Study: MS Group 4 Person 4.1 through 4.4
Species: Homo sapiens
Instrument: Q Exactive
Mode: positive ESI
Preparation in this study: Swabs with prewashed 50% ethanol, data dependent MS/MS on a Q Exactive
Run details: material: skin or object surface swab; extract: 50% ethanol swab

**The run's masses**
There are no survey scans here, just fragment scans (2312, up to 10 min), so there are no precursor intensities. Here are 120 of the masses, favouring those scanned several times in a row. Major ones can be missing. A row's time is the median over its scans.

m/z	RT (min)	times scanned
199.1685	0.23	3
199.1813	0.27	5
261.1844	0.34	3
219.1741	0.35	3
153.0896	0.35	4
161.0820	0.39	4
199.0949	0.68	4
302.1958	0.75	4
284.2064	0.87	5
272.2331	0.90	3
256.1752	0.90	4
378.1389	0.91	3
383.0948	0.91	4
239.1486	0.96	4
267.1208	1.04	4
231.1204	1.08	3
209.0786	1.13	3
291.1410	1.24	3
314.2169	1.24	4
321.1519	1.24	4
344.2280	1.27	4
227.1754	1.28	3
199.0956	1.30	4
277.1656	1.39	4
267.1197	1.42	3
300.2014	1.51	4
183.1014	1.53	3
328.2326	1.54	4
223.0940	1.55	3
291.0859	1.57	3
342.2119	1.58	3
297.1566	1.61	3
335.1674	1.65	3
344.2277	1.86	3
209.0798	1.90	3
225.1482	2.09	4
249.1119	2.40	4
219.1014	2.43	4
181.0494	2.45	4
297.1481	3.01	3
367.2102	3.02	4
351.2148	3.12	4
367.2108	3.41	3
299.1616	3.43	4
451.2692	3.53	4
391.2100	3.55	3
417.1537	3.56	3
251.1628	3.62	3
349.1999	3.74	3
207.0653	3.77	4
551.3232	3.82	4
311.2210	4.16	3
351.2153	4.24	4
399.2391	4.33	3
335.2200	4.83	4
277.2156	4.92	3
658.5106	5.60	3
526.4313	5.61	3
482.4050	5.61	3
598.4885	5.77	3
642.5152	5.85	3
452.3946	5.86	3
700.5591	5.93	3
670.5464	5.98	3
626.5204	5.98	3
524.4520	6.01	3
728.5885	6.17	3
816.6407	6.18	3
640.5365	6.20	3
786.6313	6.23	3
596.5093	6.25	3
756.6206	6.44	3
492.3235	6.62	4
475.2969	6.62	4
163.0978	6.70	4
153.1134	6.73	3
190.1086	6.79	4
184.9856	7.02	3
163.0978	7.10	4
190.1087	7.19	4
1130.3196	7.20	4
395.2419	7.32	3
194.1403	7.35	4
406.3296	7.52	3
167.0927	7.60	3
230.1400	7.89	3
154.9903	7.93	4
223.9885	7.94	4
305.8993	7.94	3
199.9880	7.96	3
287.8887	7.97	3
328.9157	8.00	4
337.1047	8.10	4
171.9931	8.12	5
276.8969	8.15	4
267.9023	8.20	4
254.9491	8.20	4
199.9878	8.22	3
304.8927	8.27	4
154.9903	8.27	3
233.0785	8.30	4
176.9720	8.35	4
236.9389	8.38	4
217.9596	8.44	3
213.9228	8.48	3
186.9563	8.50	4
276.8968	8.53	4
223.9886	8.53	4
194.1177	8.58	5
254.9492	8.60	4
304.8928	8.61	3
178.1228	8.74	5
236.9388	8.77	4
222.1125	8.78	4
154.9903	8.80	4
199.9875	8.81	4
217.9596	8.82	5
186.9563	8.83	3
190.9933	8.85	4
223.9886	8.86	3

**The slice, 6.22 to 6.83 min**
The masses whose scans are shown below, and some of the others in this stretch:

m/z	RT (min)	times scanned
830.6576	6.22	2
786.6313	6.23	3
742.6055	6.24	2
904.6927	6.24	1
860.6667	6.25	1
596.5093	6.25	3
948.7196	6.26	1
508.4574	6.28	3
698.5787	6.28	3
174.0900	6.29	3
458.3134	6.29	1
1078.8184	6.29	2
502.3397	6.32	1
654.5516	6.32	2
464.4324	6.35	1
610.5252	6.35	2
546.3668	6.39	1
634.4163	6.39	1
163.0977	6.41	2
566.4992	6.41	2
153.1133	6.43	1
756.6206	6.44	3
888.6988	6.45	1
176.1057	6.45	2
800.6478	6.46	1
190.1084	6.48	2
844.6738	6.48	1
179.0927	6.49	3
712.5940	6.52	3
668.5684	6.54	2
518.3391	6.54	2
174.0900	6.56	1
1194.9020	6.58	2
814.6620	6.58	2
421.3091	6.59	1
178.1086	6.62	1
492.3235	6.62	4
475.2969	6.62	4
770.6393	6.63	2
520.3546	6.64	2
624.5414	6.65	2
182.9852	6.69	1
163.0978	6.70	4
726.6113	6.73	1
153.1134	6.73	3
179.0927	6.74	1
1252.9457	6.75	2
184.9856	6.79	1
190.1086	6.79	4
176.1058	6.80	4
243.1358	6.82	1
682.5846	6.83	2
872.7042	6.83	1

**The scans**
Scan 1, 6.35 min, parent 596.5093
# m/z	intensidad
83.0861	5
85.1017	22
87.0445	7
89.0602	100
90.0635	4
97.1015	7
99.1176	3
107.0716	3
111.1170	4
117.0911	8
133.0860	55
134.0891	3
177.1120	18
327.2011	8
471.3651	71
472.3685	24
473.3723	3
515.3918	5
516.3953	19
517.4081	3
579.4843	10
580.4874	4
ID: [M+NH4]+ of C32H66O8; a weak lead is CCCCCCCCCCCCCCCCCCOCCOCCOCCOCCOCCOCCOCCO or something close to it. Estimated probability 0.66. Class: Organooxygen compounds.
Peak formulas, by exact mass: 579.4843 = C32H67O8+; 327.2011 = C14H31O8+; 117.0911 = C6H13O2+; 111.1170 = C8H15+; 97.1015 = C7H13+; 87.0445 = C4H7O2+; 85.1017 = C6H13+; 83.0861 = C6H11+

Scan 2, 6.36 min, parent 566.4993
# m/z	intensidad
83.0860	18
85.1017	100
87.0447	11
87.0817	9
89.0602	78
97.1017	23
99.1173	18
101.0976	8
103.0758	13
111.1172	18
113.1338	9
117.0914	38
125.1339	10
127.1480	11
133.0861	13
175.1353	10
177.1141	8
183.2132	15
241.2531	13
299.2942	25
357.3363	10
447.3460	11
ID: Likely formula C31H64O7 ([M+NH4]+, ion C31H68NO7+). Estimated probability 0.85.
Peak formulas, by exact mass: 299.2942 = C19H39O2+; 241.2531 = C16H33O+; 127.1480 = C9H19+; 117.0914 = C6H13O2+; 111.1172 = C8H15+; 103.0758 = C5H11O2+; 99.1173 = C7H15+; 97.1017 = C7H13+; 87.0447 = C4H7O2+; 85.1017 = C6H13+; 83.0860 = C6H11+

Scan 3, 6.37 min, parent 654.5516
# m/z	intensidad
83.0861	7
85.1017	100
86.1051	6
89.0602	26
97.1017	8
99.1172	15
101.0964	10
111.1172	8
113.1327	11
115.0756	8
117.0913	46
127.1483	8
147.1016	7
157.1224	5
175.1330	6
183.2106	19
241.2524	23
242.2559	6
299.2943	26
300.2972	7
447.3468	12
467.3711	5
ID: Likely formula C35H72O9 ([M+NH4]+, ion C35H76NO9+). Estimated probability 0.90. Class: Organooxygen compounds.
Candidates for C35H72O9 [M+NH4]+, with the chance of each: CCCCCCCCCCCCCCOCC(C)OCC(C)OCC(C)OCC(C)OCC(C)OCCOCCOCCO (0.12); CCCCCCCCCCCCCOCC(C)OCC(C)OCC(C)OCC(C)OCC(C)OCC(C)OCCOCCO (0.05); something else (0.83)
Peak formulas, by exact mass: 299.2943 = C19H39O2+; 241.2524 = C16H33O+; 183.2106 = C13H27+; 175.1330 = C9H19O3+; 157.1224 = C9H17O2+; 147.1016 = C7H15O3+; 127.1483 = C9H19+; 117.0913 = C6H13O2+; 115.0756 = C6H11O2+; 113.1327 = C8H17+; 111.1172 = C8H15+; 101.0964 = C6H13O+; 99.1172 = C7H15+; 97.1017 = C7H13+; 85.1017 = C6H13+; 83.0861 = C6H11+

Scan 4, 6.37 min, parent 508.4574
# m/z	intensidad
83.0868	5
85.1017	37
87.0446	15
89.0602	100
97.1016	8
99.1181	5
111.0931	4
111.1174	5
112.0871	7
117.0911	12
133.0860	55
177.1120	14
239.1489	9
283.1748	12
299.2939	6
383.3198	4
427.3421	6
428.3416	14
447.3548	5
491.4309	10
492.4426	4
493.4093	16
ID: Likely formula C28H58O6 ([M+NH4]+, ion C28H62NO6+). Estimated probability 0.75.
Candidates for C28H58O6 [M+NH4]+, with the chance of each: 2-[2-[2-[2-(2-octadecoxyethoxy)ethoxy]ethoxy]ethoxy]ethanol, CCCCCCCCCCCCCCCCCCOCCOCCOCCOCCOCCO (0.35); something else (0.65)
Peak formulas, by exact mass: 491.4309 = C28H59O6+; 239.1489 = C10H23O6+; 117.0911 = C6H13O2+; 111.1174 = C8H15+; 97.1016 = C7H13+; 87.0446 = C4H7O2+; 85.1017 = C6H13+

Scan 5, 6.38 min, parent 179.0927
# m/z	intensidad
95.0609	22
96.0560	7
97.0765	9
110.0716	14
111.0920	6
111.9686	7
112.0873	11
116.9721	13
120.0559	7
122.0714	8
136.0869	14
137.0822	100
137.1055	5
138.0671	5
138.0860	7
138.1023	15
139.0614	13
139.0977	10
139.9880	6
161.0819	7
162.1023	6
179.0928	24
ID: Likely formula C8H10N4O ([M+H]+, ion C8H11N4O+). Estimated probability 0.84.
Peak formulas, by exact mass: 179.0928 = precursor; 161.0819 = C8H9N4+; 139.0614 = C5H7N4O+; 138.0671 = C6H8N3O+; 137.0822 = C6H9N4+; 136.0869 = C7H10N3+; 122.0714 = C6H8N3+; 120.0559 = C6H6N3+; 112.0873 = C5H10N3+; 111.0920 = C6H11N2+; 110.0716 = C5H8N3+; 97.0765 = C5H9N2+; 96.0560 = C4H6N3+; 95.0609 = C5H7N2+

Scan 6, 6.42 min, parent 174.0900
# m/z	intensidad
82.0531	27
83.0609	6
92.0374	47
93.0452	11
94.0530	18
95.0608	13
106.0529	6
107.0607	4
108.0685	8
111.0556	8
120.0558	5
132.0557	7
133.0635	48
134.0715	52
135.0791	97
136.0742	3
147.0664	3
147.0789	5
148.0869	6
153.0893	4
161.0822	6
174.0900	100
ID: Fragments with one fitting formula: 161.0822 C8H9N4+, 134.0715 C7H8N3+, 132.0557 C7H6N3+, 120.0558 C6H6N3+, 95.0608 C5H7N2+.

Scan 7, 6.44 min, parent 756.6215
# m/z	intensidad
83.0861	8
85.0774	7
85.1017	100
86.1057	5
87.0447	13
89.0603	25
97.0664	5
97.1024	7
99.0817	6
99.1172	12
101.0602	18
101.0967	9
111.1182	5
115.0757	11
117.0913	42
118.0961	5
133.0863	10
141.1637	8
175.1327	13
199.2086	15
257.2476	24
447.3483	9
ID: Likely formula C40H82O11 ([M+NH4]+, ion C40H86NO11+). This scan alone may not settle the call. Estimated probability 0.75.
Peak formulas, by exact mass: 257.2476 = C16H33O2+; 175.1327 = C9H19O3+; 141.1637 = C10H21+; 117.0913 = C6H13O2+; 115.0757 = C6H11O2+; 101.0967 = C6H13O+; 101.0602 = C5H9O2+; 99.1172 = C7H15+; 87.0447 = C4H7O2+; 85.1017 = C6H13+; 83.0861 = C6H11+

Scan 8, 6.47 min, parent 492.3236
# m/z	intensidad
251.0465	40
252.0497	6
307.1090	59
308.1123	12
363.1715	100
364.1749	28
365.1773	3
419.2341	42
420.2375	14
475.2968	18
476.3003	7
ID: [M+NH4]+ of C28H43O4P; best candidate, uncertain: bis(2,4-ditert-butylphenyl) hydrogen phosphate, CC(C)(C)c1ccc(OP(=O)(O)Oc2ccc(C(C)(C)C)cc2C(C)(C)C)c(C(C)(C)C)c1. Estimated probability 0.64.
Candidates for C28H43O4P [M+NH4]+, with the chance of each: bis(2,4-ditert-butylphenyl) hydrogen phosphate, CC(C)(C)c1ccc(OP(=O)(O)Oc2ccc(C(C)(C)C)cc2C(C)(C)C)c(C(C)(C)C)c1 (0.64); bis(2,6-ditert-butylphenyl) hydrogen phosphate, CC(C)(C)c1cccc(C(C)(C)C)c1OP(=O)(O)Oc1c(C(C)(C)C)cccc1C(C)(C)C (0.04); bis(3,5-ditert-butylphenyl) hydrogen phosphate, CC(C)(C)c1cc(OP(=O)(O)Oc2cc(C(C)(C)C)cc(C(C)(C)C)c2)cc(C(C)(C)C)c1 (0.03); something else (0.29)
Peak formulas, by exact mass: 475.2968 = C28H44O4P+; 419.2341 = C24H36O4P+; 363.1715 = C20H28O4P+; 307.1090 = C16H20O4P+; 251.0465 = C12H12O4P+

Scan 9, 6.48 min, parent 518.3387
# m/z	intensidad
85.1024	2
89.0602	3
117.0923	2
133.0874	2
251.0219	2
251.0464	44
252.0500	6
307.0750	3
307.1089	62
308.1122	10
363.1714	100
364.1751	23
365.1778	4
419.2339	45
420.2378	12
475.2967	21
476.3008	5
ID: Ion formula probably C30H49NO4P+. Estimated probability 0.70.
Peak formulas, by exact mass: 475.2967 = C28H44O4P+; 419.2339 = C24H36O4P+; 363.1714 = C20H28O4P+; 307.1089 = C16H20O4P+; 251.0464 = C12H12O4P+

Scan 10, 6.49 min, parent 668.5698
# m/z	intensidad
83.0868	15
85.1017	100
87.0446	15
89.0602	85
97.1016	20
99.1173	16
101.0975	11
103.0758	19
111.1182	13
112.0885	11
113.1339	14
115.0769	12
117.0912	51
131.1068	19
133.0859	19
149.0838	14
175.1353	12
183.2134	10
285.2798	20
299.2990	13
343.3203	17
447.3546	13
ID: Ion formula probably C36H78NO9+. Estimated probability 0.56.
Candidates for C36H74O9 [M+NH4]+, with the chance of each: CCCCCCCCCCCCOCC(C)OCC(C)OCC(C)OCC(C)OCC(C)OCC(C)OCC(C)OCC(C)O (in silico) (0.12); something else (0.88)
Peak formulas, by exact mass: 343.3203 = C21H43O3+; 285.2798 = C18H37O2+; 175.1353 = C12H17N+•; 131.1068 = C7H15O2+; 117.0912 = C6H13O2+; 103.0758 = C5H11O2+; 99.1173 = C7H15+; 97.1016 = C7H13+; 87.0446 = C4H7O2+; 85.1017 = C6H13+

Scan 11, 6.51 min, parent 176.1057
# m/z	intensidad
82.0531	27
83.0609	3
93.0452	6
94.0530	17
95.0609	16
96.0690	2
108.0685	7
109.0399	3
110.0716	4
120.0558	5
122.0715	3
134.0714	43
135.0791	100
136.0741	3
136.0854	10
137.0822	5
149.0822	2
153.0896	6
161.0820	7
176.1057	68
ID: Fragments with one fitting formula: 134.0714 C7H8N3+.

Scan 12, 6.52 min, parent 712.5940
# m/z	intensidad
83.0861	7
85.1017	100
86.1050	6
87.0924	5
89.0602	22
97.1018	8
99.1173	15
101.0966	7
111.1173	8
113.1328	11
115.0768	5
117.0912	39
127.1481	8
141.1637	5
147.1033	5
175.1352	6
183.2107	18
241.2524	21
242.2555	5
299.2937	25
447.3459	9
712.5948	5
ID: Ion formula probably C38H82NO10+. This scan alone may not settle the call. Estimated probability 0.72.
Peak formulas, by exact mass: 712.5948 = precursor; 299.2937 = C19H39O2+; 241.2524 = C16H33O+; 183.2107 = C13H27+; 141.1637 = C10H21+; 127.1481 = C9H19+; 117.0912 = C6H13O2+; 113.1328 = C8H17+; 111.1173 = C8H15+; 101.0966 = C6H13O+; 99.1173 = C7H15+; 97.1018 = C7H13+; 85.1017 = C6H13+; 83.0861 = C6H11+

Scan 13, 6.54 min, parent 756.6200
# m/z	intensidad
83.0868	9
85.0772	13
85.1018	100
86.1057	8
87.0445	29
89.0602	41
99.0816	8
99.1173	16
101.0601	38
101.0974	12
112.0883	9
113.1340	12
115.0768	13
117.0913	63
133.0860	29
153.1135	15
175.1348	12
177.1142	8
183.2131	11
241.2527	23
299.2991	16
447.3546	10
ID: Ion formula probably C40H86NO11+. This scan alone may not settle the call. Estimated probability 0.72.
Candidates for C40H82O11 [M+NH4]+, with the chance of each: CCCCCCCCCCOCCOCCOCCOCCOCCOCCOCCOCCOCCOCCOCCCCCCCCCC (0.20); CCCCCCCCCCCCCCCCCCCCOCCOCCOCCOCCOCCOCCOCCOCCOCCOCCO (in silico) (0.04); something else (0.76)
Peak formulas, by exact mass: 241.2527 = C16H33O+; 175.1348 = C12H17N+•; 117.0913 = C6H13O2+; 101.0601 = C5H9O2+; 99.1173 = C7H15+; 87.0445 = C4H7O2+; 85.1018 = C6H13+

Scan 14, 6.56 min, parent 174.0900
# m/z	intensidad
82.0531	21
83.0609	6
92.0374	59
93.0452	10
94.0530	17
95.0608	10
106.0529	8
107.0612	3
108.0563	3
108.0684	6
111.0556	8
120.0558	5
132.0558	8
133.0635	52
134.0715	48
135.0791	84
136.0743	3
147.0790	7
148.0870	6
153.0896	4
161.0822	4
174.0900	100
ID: Fragments with one fitting formula: 161.0822 C8H9N4+, 134.0715 C7H8N3+, 132.0558 C7H6N3+, 120.0558 C6H6N3+.

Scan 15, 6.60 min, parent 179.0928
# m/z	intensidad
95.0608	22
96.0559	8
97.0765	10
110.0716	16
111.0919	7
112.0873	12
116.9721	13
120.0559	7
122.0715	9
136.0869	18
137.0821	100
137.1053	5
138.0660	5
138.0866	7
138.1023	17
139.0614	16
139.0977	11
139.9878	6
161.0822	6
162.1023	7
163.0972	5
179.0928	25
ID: Likely formula C8H10N4O ([M+H]+, ion C8H11N4O+). Estimated probability 0.83.
Peak formulas, by exact mass: 179.0928 = precursor; 161.0822 = C8H9N4+; 139.0614 = C5H7N4O+; 138.0660 = C6H8N3O+; 137.0821 = C6H9N4+; 136.0869 = C7H10N3+; 122.0715 = C6H8N3+; 120.0559 = C6H6N3+; 112.0873 = C5H10N3+; 111.0919 = C6H11N2+; 110.0716 = C5H8N3+; 97.0765 = C5H9N2+; 96.0559 = C4H6N3+; 95.0608 = C5H7N2+

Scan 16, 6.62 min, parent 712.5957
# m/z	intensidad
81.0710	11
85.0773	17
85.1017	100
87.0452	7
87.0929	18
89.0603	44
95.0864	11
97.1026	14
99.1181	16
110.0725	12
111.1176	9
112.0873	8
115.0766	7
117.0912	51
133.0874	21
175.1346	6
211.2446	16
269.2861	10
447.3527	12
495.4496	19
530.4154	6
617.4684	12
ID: Fragments with one fitting formula: 117.0912 C6H13O2+, 89.0603 C4H9O2+, 85.1017 C6H13+. Possible markers: 89.0603 (polyethylene glycol unit).

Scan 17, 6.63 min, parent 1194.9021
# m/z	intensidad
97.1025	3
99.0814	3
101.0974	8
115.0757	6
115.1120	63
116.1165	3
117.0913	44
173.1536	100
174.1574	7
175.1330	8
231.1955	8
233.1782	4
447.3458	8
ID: Fragments with one fitting formula: 173.1536 C10H21O2+, 117.0913 C6H13O2+, 115.1120 C7H15O+, 115.0757 C6H11O2+.

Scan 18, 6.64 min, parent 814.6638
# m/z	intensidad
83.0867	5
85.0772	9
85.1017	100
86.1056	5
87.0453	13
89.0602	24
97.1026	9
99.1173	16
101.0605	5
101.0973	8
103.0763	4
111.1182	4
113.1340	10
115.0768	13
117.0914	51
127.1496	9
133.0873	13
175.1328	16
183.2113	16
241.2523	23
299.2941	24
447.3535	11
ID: [M+NH4]+ of C43H88O12; a weak lead is CCCCCCCCCCCCCCCCCCOCCOCCOCCCCCOCCOCCOCCOCCOCCOCCOCCOCCO or something close to it. This scan alone may not settle the call. Estimated probability 0.50.
Peak formulas, by exact mass: 299.2941 = C19H39O2+; 241.2523 = C16H33O+; 183.2113 = C13H27+; 175.1328 = C9H19O3+; 117.0914 = C6H13O2+; 103.0763 = C5H11O2+; 101.0605 = C5H9O2+; 99.1173 = C7H15+; 85.1017 = C6H13+

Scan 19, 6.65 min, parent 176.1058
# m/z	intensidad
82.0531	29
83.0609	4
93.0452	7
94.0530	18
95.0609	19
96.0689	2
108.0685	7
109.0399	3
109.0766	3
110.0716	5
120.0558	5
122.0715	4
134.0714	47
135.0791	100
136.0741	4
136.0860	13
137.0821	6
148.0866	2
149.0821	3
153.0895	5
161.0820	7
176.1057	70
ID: Fragments with one fitting formula: 137.0821 C6H9N4+, 134.0714 C7H8N3+, 110.0716 C5H8N3+.

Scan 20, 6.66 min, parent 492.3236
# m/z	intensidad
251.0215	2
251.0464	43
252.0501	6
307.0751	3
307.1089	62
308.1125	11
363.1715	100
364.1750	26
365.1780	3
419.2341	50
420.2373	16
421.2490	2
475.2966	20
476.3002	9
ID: [M+NH4]+ of C28H43O4P; best candidate, uncertain: bis(2,4-ditert-butylphenyl) hydrogen phosphate, CC(C)(C)c1ccc(OP(=O)(O)Oc2ccc(C(C)(C)C)cc2C(C)(C)C)c(C(C)(C)C)c1. Estimated probability 0.64. Class: Organic phosphoric acids and derivatives.
Candidates for C28H43O4P [M+NH4]+, with the chance of each: bis(2,4-ditert-butylphenyl) hydrogen phosphate, CC(C)(C)c1ccc(OP(=O)(O)Oc2ccc(C(C)(C)C)cc2C(C)(C)C)c(C(C)(C)C)c1 (0.64); bis(2,6-ditert-butylphenyl) hydrogen phosphate, CC(C)(C)c1cccc(C(C)(C)C)c1OP(=O)(O)Oc1c(C(C)(C)C)cccc1C(C)(C)C (0.04); bis(3,5-ditert-butylphenyl) hydrogen phosphate, CC(C)(C)c1cc(OP(=O)(O)Oc2cc(C(C)(C)C)cc(C(C)(C)C)c2)cc(C(C)(C)C)c1 (0.03); something else (0.29)
Peak formulas, by exact mass: 475.2966 = C28H44O4P+; 419.2341 = C24H36O4P+; 363.1715 = C20H28O4P+; 307.1089 = C16H20O4P+; 251.0464 = C12H12O4P+

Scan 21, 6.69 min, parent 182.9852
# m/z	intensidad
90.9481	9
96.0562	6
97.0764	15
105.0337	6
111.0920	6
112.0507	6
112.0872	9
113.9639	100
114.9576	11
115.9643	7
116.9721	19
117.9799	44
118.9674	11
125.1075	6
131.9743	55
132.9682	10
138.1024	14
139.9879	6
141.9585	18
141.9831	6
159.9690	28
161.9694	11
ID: Likely inorganic or metal-containing ion. Estimated probability 0.80.

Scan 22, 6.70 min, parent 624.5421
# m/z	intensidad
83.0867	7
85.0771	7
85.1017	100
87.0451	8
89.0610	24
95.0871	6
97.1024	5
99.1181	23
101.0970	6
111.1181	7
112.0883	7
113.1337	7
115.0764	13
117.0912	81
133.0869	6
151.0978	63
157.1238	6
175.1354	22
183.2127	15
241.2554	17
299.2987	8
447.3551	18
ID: Ion formula probably C34H74NO8+. This scan alone may not settle the call. Estimated probability 0.85.
Peak formulas, by exact mass: 175.1354 = C12H17N+•; 117.0912 = C6H13O2+; 115.0764 = C6H11O2+; 101.0970 = C6H13O+; 87.0451 = C4H7O2+; 85.1017 = C6H13+

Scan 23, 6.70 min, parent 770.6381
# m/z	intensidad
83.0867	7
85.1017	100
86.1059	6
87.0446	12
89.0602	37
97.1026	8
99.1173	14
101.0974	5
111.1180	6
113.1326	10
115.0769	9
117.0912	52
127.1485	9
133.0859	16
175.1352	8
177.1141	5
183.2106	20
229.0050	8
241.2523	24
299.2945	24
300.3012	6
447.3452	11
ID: Ion formula probably C41H88NO11+. Estimated probability 0.57.
Peak formulas, by exact mass: 299.2945 = C19H39O2+; 241.2523 = C16H33O+; 183.2106 = C13H27+; 127.1485 = C9H19+; 117.0912 = C6H13O2+; 113.1326 = C8H17+; 99.1173 = C7H15+; 87.0446 = C4H7O2+; 85.1017 = C6H13+

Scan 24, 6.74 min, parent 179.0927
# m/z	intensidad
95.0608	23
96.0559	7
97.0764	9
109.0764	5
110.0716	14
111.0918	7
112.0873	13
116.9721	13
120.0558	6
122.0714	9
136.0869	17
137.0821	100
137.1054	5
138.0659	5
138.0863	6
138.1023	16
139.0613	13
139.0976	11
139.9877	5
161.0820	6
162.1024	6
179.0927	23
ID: Likely formula C8H10N4O ([M+H]+, ion C8H11N4O+). Estimated probability 0.84.
Peak formulas, by exact mass: 179.0927 = precursor; 161.0820 = C8H9N4+; 139.0613 = C5H7N4O+; 138.0659 = C6H8N3O+; 137.0821 = C6H9N4+; 136.0869 = C7H10N3+; 122.0714 = C6H8N3+; 120.0558 = C6H6N3+; 112.0873 = C5H10N3+; 111.0918 = C6H11N2+; 110.0716 = C5H8N3+; 109.0764 = C6H9N2+; 97.0764 = C5H9N2+; 96.0559 = C4H6N3+; 95.0608 = C5H7N2+

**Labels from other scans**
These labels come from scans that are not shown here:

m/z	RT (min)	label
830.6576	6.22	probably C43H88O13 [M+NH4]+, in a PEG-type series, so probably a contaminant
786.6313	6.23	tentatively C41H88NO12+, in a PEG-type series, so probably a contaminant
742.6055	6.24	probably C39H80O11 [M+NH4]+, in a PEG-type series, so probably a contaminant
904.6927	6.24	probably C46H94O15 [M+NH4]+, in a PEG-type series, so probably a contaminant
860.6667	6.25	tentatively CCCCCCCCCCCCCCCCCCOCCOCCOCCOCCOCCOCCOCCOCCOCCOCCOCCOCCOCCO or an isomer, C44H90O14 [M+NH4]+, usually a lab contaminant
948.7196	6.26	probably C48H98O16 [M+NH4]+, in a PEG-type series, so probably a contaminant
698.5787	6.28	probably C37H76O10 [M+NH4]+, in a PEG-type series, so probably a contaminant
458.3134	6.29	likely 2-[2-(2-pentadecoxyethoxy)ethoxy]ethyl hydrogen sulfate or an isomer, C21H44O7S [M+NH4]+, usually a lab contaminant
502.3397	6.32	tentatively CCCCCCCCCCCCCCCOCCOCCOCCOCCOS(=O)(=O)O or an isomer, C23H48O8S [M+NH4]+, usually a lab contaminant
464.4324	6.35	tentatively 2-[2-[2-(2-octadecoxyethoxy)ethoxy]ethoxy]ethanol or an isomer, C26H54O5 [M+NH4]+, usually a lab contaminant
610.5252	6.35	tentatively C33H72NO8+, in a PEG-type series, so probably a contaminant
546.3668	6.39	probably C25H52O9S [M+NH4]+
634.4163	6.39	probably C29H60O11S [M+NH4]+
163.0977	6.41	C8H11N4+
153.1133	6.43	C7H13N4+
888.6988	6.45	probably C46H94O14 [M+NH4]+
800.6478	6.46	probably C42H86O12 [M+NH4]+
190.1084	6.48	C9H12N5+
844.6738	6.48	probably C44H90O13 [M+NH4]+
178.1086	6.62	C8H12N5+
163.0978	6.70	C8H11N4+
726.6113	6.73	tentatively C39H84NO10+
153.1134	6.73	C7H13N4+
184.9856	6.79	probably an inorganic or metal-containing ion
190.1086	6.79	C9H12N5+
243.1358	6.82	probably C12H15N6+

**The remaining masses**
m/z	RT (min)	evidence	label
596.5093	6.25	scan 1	tentatively CCCCCCCCCCCCCCCCCCOCCOCCOCCOCCOCCOCCOCCO or an isomer, C32H66O8 [M+NH4]+, usually a lab contaminant
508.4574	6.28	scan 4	probably C28H58O6 [M+NH4]+, in a PEG-type series, so probably a contaminant
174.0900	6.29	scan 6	unassigned
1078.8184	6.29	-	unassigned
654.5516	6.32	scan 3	probably C35H72O9 [M+NH4]+, in a PEG-type series, so probably a contaminant
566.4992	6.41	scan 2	probably C31H64O7 [M+NH4]+, in a PEG-type series, so probably a contaminant
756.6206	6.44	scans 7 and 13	probably C40H82O11 [M+NH4]+
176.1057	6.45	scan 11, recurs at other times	unassigned (perhaps background, or a peak's tail)
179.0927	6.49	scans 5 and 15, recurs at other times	probably C8H10N4O [M+H]+ (perhaps background, or a peak's tail)
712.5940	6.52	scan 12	tentatively C38H82NO10+
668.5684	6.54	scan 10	tentatively C36H78NO9+
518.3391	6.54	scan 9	tentatively C30H49NO4P+
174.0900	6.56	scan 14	unassigned
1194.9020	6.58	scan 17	unassigned
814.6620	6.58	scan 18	tentatively CCCCCCCCCCCCCCCCCCOCCOCCOCCCCCOCCOCCOCCOCCOCCOCCOCCOCCO or an isomer, C43H88O12 [M+NH4]+, usually a lab contaminant
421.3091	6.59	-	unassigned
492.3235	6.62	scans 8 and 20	tentatively bis(2,4-ditert-butylphenyl) hydrogen phosphate, C28H43O4P [M+NH4]+, usually a lab contaminant
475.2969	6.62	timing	probably [M+H]+ of the molecule that gives 492.3235 (C28H43O4P), usually a lab contaminant
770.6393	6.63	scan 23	tentatively C41H88NO11+
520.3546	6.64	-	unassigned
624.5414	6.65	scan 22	tentatively C34H74NO8+
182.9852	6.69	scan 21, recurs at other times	probably an inorganic or metal-containing ion (perhaps background, or a peak's tail)
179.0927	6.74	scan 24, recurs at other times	probably C8H10N4O [M+H]+ (perhaps background, or a peak's tail)
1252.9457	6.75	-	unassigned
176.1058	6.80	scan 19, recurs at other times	unassigned (perhaps background, or a peak's tail)
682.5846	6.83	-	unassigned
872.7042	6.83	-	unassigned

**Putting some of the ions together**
- At 6.62 min, 2 masses probably come from one molecule, tentatively bis(2,4-ditert-butylphenyl) hydrogen phosphate (C28H43O4P), usually a lab contaminant: 492.3235 [M+NH4]+ and 475.2969 [M+H]+.